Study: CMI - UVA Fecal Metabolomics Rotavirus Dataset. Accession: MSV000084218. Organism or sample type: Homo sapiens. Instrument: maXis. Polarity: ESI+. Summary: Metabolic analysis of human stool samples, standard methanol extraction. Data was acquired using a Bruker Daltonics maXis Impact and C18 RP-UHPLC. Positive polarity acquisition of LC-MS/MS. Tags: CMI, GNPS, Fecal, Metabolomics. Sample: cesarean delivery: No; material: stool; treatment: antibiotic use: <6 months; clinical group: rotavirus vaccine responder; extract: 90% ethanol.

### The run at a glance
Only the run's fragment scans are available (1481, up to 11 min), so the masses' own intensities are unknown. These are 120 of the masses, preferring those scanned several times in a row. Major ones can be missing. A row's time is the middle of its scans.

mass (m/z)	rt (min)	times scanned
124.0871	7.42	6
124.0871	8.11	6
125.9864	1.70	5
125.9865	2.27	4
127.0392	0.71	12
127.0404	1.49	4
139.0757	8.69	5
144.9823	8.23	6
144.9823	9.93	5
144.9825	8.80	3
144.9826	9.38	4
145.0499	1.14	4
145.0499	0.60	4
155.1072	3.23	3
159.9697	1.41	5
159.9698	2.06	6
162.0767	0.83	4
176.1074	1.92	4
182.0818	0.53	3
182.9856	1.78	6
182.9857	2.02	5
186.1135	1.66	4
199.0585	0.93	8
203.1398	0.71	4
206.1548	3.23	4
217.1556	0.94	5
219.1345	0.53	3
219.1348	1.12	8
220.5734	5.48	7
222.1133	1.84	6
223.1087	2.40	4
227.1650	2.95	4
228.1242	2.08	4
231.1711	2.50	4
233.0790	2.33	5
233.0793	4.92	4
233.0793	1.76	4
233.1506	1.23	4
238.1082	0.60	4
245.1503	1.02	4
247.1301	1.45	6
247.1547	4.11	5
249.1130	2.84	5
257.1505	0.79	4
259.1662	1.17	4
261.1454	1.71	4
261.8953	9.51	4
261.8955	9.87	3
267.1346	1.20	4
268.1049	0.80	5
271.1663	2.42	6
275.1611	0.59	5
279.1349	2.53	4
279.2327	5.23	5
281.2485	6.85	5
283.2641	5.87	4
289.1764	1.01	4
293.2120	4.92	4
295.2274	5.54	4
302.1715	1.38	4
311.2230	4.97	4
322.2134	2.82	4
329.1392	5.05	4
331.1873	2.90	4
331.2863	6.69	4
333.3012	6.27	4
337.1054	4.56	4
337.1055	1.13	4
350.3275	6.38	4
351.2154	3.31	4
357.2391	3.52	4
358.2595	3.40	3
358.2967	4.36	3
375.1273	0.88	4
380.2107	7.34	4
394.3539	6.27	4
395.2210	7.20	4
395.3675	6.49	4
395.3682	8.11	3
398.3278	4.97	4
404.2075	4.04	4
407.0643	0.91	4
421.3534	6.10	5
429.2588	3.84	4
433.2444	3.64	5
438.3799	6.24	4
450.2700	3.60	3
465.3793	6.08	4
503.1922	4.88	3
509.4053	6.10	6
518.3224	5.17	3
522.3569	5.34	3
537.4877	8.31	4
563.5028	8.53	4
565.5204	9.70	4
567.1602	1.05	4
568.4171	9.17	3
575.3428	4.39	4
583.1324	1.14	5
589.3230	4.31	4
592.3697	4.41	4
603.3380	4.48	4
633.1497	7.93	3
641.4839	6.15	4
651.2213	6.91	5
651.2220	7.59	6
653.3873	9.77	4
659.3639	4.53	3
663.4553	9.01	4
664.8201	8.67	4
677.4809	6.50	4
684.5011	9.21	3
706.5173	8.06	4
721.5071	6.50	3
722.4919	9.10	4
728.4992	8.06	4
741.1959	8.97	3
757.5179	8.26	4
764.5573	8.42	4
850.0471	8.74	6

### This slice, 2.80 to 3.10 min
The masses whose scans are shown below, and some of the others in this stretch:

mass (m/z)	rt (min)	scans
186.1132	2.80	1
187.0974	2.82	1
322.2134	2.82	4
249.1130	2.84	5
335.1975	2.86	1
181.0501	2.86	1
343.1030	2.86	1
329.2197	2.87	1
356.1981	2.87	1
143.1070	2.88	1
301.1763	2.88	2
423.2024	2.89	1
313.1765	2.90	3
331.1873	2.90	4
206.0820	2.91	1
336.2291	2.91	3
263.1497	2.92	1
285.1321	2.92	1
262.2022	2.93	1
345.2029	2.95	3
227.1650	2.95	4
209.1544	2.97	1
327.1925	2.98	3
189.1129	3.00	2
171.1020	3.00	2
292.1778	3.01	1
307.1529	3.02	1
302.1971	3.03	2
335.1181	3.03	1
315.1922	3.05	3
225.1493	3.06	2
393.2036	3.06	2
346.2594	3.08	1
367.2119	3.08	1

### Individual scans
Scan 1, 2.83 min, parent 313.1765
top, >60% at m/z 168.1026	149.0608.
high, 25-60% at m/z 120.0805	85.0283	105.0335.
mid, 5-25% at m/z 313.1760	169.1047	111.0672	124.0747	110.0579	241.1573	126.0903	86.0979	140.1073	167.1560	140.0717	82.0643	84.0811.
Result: Formula candidates: C15H25N2O5+ 0.51. Top candidate: [M+H]+ of C15H24N2O5. Assuming C15H25N2O5+: assigned ions: 168.1026 C9H14NO2+, 149.0608 C9H9O2+, 140.1073 C8H14NO+, 140.0717 C7H10NO2+, 120.0805 C8H10N+, 105.0335 C7H5O+, 85.0283 C4H5O2+, 84.0811 C5H10N+, 82.0643 C5H8N+. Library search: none.

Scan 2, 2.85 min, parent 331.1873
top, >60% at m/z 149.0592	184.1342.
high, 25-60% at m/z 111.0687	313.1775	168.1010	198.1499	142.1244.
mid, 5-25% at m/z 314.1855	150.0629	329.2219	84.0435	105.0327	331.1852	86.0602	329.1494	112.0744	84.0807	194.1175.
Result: By mass alone: 86.0602 C4H8NO+, 84.0807 C5H10N+. Formula: undetermined. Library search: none.

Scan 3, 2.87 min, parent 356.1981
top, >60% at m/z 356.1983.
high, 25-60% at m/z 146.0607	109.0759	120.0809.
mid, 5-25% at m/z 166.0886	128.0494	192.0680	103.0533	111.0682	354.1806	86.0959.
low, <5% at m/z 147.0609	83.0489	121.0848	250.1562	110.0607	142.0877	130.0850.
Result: Tentative composition C20H26N3O3+. Estimated probability 0.57.
Assigned peaks:
356.1983: C20H26N3O3+ (precursor)
250.1562: C13H20N3O2+
192.0680: C13H8N2+•
146.0607: C9H8NO+
128.0494: C9H6N+
120.0809: C8H10N+
110.0607: C6H8NO+
109.0759: C6H9N2+
86.0959: C5H12N+
83.0489: C5H7O+

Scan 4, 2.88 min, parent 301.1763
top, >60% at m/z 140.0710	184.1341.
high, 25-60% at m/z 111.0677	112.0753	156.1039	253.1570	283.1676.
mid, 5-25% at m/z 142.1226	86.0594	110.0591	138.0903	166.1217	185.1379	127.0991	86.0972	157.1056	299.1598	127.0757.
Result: Tentative composition C14H25N2O5+. Estimated probability 0.65.
Assigned peaks:
184.1341: C10H18NO2+
142.1226: C8H16NO+
140.0710: C7H10NO2+
127.0757: C7H11O2+
112.0753: C6H10NO+
86.0972: C5H12N+
86.0594: C4H8NO+

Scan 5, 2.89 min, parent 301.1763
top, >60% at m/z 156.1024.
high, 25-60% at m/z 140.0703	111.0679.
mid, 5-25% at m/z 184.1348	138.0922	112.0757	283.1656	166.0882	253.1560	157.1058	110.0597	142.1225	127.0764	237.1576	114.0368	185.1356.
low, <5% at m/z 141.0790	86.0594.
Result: Tentative composition C14H25N2O5+. Estimated probability 0.65.
Assigned peaks:
283.1656: C14H23N2O4+
253.1560: C13H21N2O3+
156.1024: C8H14NO2+
142.1225: C8H16NO+
140.0703: C7H10NO2+
138.0922: C8H12NO+
127.0764: C7H11O2+
112.0757: C6H10NO+
110.0597: C6H8NO+
86.0594: C4H8NO+

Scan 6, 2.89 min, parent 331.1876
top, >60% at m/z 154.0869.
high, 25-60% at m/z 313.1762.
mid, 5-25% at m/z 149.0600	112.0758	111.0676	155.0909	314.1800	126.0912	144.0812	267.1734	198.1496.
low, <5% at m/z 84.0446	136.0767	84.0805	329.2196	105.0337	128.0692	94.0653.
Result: Tentative composition C15H27N2O6+. This scan alone may not settle the call. Estimated probability 0.68.
Assigned peaks:
313.1762: C15H25N2O5+
198.1496: C11H20NO2+
154.0869: C8H12NO2+
149.0600: C9H9O2+
144.0812: C10H10N+
136.0767: C8H10NO+
126.0912: C7H12NO+
112.0758: C6H10NO+
84.0446: C4H6NO+

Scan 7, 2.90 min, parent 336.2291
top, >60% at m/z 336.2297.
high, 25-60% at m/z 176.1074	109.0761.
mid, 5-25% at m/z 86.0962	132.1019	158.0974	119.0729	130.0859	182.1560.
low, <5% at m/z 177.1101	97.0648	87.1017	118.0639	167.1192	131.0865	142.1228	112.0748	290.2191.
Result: Formula candidates: C18H30N3O3+ 0.55. Top candidate: [M+H]+ of C18H29N3O3. Assuming C18H30N3O3+: assigned ions: 176.1074 C11H14NO+, 158.0974 C11H12N+, 142.1228 C8H16NO+, 132.1019 C6H14NO2+, 130.0859 C6H12NO2+, 109.0761 C6H9N2+, 97.0648 C6H9O+, 86.0962 C5H12N+. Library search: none.

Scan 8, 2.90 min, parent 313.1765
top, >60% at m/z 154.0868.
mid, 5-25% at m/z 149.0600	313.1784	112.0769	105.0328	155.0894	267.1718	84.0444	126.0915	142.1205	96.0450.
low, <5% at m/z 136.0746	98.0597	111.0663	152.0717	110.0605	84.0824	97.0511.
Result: Formula candidates: C15H25N2O5+ 0.87. Top candidate: [M+H]+ of C15H24N2O5. Assuming C15H25N2O5+: fragment formulas: 267.1718 C14H23N2O3+, 154.0868 C8H12NO2+, 149.0600 C9H9O2+, 126.0915 C7H12NO+, 105.0328 C7H5O+, 98.0597 C5H8NO+, 96.0450 C5H6NO+, 84.0444 C4H6NO+. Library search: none.

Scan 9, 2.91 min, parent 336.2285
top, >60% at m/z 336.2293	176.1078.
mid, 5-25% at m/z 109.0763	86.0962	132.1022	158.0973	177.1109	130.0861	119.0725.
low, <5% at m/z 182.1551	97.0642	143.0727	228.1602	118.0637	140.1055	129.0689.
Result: Formula candidates: C18H30N3O3+ 0.77. Top candidate: [M+H]+ of C18H29N3O3. Assuming C18H30N3O3+: assigned ions: 182.1551 C11H20NO+, 176.1078 C11H14NO+, 158.0973 C11H12N+, 132.1022 C6H14NO2+, 130.0861 C6H12NO2+, 109.0763 C6H9N2+, 97.0642 C6H9O+, 86.0962 C5H12N+. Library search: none.

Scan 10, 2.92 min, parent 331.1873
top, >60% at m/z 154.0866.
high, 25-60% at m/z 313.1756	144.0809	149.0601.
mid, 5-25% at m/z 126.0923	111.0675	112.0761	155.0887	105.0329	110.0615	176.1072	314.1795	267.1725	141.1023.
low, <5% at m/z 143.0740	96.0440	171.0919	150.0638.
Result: Tentative composition C15H27N2O6+. This scan alone may not settle the call. Estimated probability 0.68.
Assigned peaks:
313.1756: C15H25N2O5+
176.1072: C11H14NO+
171.0919: C11H11N2+
154.0866: C8H12NO2+
149.0601: C9H9O2+
144.0809: C10H10N+
141.1023: C7H13N2O+
126.0923: C7H12NO+
112.0761: C6H10NO+
105.0329: C7H5O+
96.0440: C5H6NO+

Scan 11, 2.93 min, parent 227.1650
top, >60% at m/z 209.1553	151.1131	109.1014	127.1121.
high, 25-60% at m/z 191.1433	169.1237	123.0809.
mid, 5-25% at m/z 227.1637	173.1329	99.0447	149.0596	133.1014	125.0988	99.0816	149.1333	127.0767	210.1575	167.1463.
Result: C13H23O3+; most likely C13H22O3 as [M+H]+. No structure assigned. Estimated probability 0.89.
Possible structures for C13H22O3 [M+H]+ (probability):
6,6-dimethyl-2,5,10-undecanetrione, CC(=O)CCCC(C)(C)C(=O)CCC(C)=O (19%)
not listed (81%)
Assigned peaks:
227.1637: C13H23O3+ (precursor)
191.1433: C13H19O+
173.1329: C13H17+
149.1333: C11H17+
133.1014: C10H13+
127.1121: C8H15O+
123.0809: C8H11O+
109.1014: C8H13+
99.0447: C5H7O2+

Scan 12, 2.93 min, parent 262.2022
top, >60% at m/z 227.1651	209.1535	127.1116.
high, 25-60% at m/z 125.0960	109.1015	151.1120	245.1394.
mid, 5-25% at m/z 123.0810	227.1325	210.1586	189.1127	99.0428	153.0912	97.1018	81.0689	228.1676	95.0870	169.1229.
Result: C13H28NO4+; most likely C13H24O4 as [M+NH4]+. No structure assigned. Estimated probability 0.95.
Possible structures for C13H24O4 [M+NH4]+ (probability):
CC(=O)CCC(O)C1(C)CCC(C(C)(C)O)O1 (11%)
not listed (89%)
Assigned peaks:
227.1651: C13H23O3+
209.1535: C13H21O2+
189.1127: C9H17O4+
169.1229: C10H17O2+
151.1120: C10H15O+
127.1116: C8H15O+
125.0960: C8H13O+
123.0810: C8H11O+
109.1015: C8H13+
97.1018: C7H13+

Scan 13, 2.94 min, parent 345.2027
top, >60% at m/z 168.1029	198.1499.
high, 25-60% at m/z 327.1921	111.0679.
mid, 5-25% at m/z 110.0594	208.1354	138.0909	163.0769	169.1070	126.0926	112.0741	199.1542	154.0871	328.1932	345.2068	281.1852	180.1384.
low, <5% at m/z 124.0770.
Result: Tentative composition C16H29N2O6+. Estimated probability 0.76.
Assigned peaks:
327.1921: C16H27N2O5+
281.1852: C15H25N2O3+
198.1499: C11H20NO2+
180.1384: C11H18NO+
168.1029: C9H14NO2+
154.0871: C8H12NO2+
138.0909: C8H12NO+
110.0594: C6H8NO+

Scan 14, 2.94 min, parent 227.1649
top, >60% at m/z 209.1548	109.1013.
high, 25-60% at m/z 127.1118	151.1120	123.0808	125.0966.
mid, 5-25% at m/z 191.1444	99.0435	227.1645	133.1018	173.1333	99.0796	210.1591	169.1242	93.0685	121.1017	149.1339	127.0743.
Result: Comes out with scan 12, and the two masses fit one molecule, C13H24O4, as [M+NH4]+ there and [M+H-H2O]+ here. The ion is then C13H23O3+.
Assigned peaks:
227.1645: C13H23O3+ (precursor)
209.1548: C13H21O2+
191.1444: C13H19O+
173.1333: C13H17+
151.1120: C10H15O+
133.1018: C10H13+
127.1118: C8H15O+
125.0966: C8H13O+
123.0808: C8H11O+
121.1017: C9H13+
109.1013: C8H13+
99.0435: C5H7O2+

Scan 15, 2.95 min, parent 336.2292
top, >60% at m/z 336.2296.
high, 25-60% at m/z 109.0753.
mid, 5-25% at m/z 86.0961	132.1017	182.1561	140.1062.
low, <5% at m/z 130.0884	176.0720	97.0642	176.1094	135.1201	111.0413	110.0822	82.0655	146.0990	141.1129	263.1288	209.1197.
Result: By mass alone: 109.0753 C6H9N2+, 86.0961 C5H12N+, 82.0655 C5H8N+. Commonly read as 86.0961 (leucine or isoleucine immonium), though other structures fit. Formula candidates: C18H30N3O3+ 0.19. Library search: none.

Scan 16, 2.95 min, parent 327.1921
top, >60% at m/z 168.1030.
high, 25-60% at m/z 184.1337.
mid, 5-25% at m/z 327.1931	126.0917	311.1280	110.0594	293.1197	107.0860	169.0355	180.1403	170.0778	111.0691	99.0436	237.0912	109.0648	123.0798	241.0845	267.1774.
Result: Tentative composition C16H27N2O5+. This ion alone may not settle the call. Estimated probability 0.73.
Assigned peaks:
327.1931: C16H27N2O5+ (precursor)
184.1337: C10H18NO2+
168.1030: C9H14NO2+
126.0917: C7H12NO+
123.0798: C8H11O+
110.0594: C6H8NO+
109.0648: C7H9O+
107.0860: C8H11+
99.0436: C5H7O2+

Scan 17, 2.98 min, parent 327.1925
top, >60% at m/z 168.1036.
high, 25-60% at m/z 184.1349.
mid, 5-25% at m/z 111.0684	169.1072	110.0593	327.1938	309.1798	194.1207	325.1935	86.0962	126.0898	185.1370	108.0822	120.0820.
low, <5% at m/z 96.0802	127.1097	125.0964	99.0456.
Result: Tentative composition C16H27N2O5+. Much of the strong signal is not assigned to this ion.

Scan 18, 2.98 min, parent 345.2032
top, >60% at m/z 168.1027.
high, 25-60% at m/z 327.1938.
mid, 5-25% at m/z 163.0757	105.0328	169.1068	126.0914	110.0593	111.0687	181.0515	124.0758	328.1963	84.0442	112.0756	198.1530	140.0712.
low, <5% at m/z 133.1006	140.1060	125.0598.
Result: Tentative composition C16H29N2O6+. This scan alone may not settle the call. Estimated probability 0.75.
Assigned peaks:
181.0515: C12H7NO+•
168.1027: C9H14NO2+
163.0757: C10H11O2+
140.0712: C7H10NO2+
133.1006: C10H13+
126.0914: C7H12NO+
125.0598: C7H9O2+
124.0758: C7H10NO+
112.0756: C6H10NO+
110.0593: C6H8NO+
105.0328: C7H5O+
84.0442: C4H6NO+

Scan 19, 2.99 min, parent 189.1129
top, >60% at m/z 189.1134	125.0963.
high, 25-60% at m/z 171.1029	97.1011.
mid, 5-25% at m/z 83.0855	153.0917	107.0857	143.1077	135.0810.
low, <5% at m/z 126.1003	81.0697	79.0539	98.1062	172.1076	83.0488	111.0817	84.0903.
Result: Neutral formula C9H16O4 ([M+H]+); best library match Azelaic acid, SMILES O=C(O)CCCCCCCC(=O)O. Shorthand FA 9:1;O2.
Assigned peaks:
189.1134: C9H17O4+ (precursor)
153.0917: C9H13O2+
143.1077: C8H15O2+
135.0810: C9H11O+
125.0963: C8H13O+
107.0857: C8H11+
97.1011: C7H13+
83.0855: C6H11+

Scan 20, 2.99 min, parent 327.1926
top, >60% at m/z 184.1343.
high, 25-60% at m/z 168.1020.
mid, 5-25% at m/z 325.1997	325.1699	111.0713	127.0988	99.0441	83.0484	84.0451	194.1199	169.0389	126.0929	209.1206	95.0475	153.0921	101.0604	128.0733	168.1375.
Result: Tentative composition C16H27N2O5+. This ion alone may not settle the call. Estimated probability 0.71.
Assigned peaks:
184.1343: C10H18NO2+
168.1020: C9H14NO2+
153.0921: C9H13O2+
101.0604: C5H9O2+
99.0441: C5H7O2+
84.0451: C4H6NO+
83.0484: C5H7O+

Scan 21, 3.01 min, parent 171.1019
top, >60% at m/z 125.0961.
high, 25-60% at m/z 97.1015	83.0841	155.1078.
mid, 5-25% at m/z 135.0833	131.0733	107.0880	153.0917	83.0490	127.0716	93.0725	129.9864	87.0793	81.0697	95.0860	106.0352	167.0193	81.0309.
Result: Appears at about the same time as scan 19, and together they fit one molecule, C9H16O4, as [M+H]+ there and [M+H-H2O]+ here. That would make the ion C9H15O3+.

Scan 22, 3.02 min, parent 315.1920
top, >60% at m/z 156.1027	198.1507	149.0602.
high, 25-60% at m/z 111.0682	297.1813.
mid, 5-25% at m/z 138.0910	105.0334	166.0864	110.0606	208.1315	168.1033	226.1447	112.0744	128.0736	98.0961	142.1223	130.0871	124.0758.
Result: Tentative composition C15H27N2O5+. Estimated probability 0.65.
Assigned peaks:
297.1813: C15H25N2O4+
226.1447: C12H20NO3+
166.0864: C9H12NO2+
156.1027: C8H14NO2+
149.0602: C9H9O2+
142.1223: C8H16NO+
138.0910: C8H12NO+
130.0871: C6H12NO2+
124.0758: C7H10NO+
110.0606: C6H8NO+
105.0334: C7H5O+
98.0961: C6H12N+

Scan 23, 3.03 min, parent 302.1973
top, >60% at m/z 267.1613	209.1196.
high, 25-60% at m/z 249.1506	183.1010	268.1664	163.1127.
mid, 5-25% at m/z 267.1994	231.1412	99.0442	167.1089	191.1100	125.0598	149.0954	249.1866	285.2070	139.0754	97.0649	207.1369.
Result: Ion formula C15H28NO5+; adduct and structure open. This scan alone may not settle the call.

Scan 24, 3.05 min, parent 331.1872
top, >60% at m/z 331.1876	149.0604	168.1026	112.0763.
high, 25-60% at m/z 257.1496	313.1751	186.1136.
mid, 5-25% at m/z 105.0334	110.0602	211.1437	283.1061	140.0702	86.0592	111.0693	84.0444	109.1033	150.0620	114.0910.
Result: Tentative composition C15H27N2O6+. Estimated probability 0.74.
Assigned peaks:
331.1876: C15H27N2O6+ (precursor)
313.1751: C15H25N2O5+
257.1496: C12H21N2O4+
211.1437: C11H19N2O2+
186.1136: C9H16NO3+
168.1026: C9H14NO2+
149.0604: C9H9O2+
140.0702: C7H10NO2+
114.0910: C6H12NO+
112.0763: C6H10NO+
110.0602: C6H8NO+
105.0334: C7H5O+
86.0592: C4H8NO+
84.0444: C4H6NO+

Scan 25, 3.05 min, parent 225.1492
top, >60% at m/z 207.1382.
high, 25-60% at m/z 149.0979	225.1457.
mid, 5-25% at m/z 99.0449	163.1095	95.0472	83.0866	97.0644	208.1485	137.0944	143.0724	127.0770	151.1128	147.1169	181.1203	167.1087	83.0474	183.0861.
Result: Ion formula C13H21O3+; adduct and structure open. Estimated probability 0.98.
Possible structures for C13H20O3 [M+H]+ (probability):
Annuionone A, CC(=O)CCC1C2(C)COC1(C)CC(=O)C2 (7%)
CC12CCC(=O)CC1(C)C1(CC2)OCCO1 (3%)
not listed (90%)
Assigned peaks:
207.1382: C13H19O2+
151.1128: C10H15O+
147.1169: C11H15+
99.0449: C5H7O2+
97.0644: C6H9O+
83.0866: C6H11+

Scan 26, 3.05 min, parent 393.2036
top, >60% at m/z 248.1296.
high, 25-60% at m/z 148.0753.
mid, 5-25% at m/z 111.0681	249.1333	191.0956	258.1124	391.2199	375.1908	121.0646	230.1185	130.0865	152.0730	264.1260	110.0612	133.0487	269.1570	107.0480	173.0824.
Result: Tentative composition C20H29N2O6+. Estimated probability 0.64.
Assigned peaks:
375.1908: C20H27N2O5+
258.1124: C15H16NO3+
248.1296: C14H18NO3+
230.1185: C14H16NO2+
148.0753: C9H10NO+
130.0865: C6H12NO2+
121.0646: C8H9O+
110.0612: C6H8NO+

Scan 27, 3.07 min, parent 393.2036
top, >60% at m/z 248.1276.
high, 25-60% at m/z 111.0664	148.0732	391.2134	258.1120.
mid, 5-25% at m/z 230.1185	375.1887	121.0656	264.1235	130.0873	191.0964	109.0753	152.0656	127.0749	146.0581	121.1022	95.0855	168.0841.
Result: By mass alone: 130.0873 C6H12NO2+, 121.1022 C9H13+, 121.0656 C8H9O+, 111.0664 C4H7N4+, 109.0753 C6H9N2+, 95.0855 C7H11+. Formula candidates: C19H26N6NaO2+ 0.39. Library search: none.

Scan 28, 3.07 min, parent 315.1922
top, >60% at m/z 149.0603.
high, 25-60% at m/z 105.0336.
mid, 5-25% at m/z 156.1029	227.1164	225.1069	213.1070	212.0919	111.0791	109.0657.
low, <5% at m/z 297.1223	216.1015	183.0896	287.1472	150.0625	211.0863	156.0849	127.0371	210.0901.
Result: Tentative composition C15H27N2O5+. Estimated probability 0.57.
Assigned peaks:
216.1015: C13H14NO2+
212.0919: C10H14NO4+
156.1029: C8H14NO2+
149.0603: C9H9O2+
109.0657: C7H9O+
105.0336: C7H5O+

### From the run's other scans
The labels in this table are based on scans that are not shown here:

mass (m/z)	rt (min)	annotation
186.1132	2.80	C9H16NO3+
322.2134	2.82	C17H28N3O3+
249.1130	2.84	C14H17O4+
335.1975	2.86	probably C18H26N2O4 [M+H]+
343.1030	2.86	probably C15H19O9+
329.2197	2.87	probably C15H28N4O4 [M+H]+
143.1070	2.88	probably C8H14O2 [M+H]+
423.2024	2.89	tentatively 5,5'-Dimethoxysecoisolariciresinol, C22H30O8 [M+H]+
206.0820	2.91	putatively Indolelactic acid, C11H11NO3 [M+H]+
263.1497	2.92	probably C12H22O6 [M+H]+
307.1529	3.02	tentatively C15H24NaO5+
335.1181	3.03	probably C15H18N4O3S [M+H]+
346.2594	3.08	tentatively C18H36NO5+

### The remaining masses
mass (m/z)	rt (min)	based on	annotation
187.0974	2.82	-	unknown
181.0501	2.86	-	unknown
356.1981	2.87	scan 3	tentatively C20H26N3O3+
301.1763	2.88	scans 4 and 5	tentatively C14H25N2O5+
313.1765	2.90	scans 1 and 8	unknown
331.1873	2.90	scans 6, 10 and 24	tentatively C15H27N2O6+
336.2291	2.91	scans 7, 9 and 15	unknown
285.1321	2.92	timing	probably [M+Na]+ of the molecule that gives 263.1497 (C12H22O6)
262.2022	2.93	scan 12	probably C13H24O4 [M+NH4]+
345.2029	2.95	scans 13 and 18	tentatively C16H29N2O6+
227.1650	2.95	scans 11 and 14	probably C13H22O3 [M+H]+
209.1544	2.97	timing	probably [M+H-H2O]+ of the molecule that gives 227.1650 (C13H22O3)
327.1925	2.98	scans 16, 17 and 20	tentatively C16H27N2O5+
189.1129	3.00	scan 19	putatively Azelaic acid, C9H16O4 [M+H]+
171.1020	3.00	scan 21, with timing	probably [M+H-H2O]+ of the molecule that gives 189.1129 (putatively Azelaic acid)
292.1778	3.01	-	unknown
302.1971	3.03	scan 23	probably C15H28NO5+
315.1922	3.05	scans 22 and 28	tentatively C15H27N2O5+
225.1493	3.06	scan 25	C13H21O3+
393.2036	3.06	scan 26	tentatively C20H29N2O6+
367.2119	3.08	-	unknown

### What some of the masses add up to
- At 2.92 min, 2 masses probably come from one molecule, C12H22O6: 263.1497 [M+H]+ and 285.1321 [M+Na]+.
- At 2.95 min, 2 masses probably come from one molecule, C13H22O3: 227.1650 [M+H]+ and 209.1544 [M+H-H2O]+.
- At 3.00 min, 2 masses probably come from one molecule, putatively Azelaic acid (C9H16O4): 189.1129 [M+H]+ and 171.1020 [M+H-H2O]+.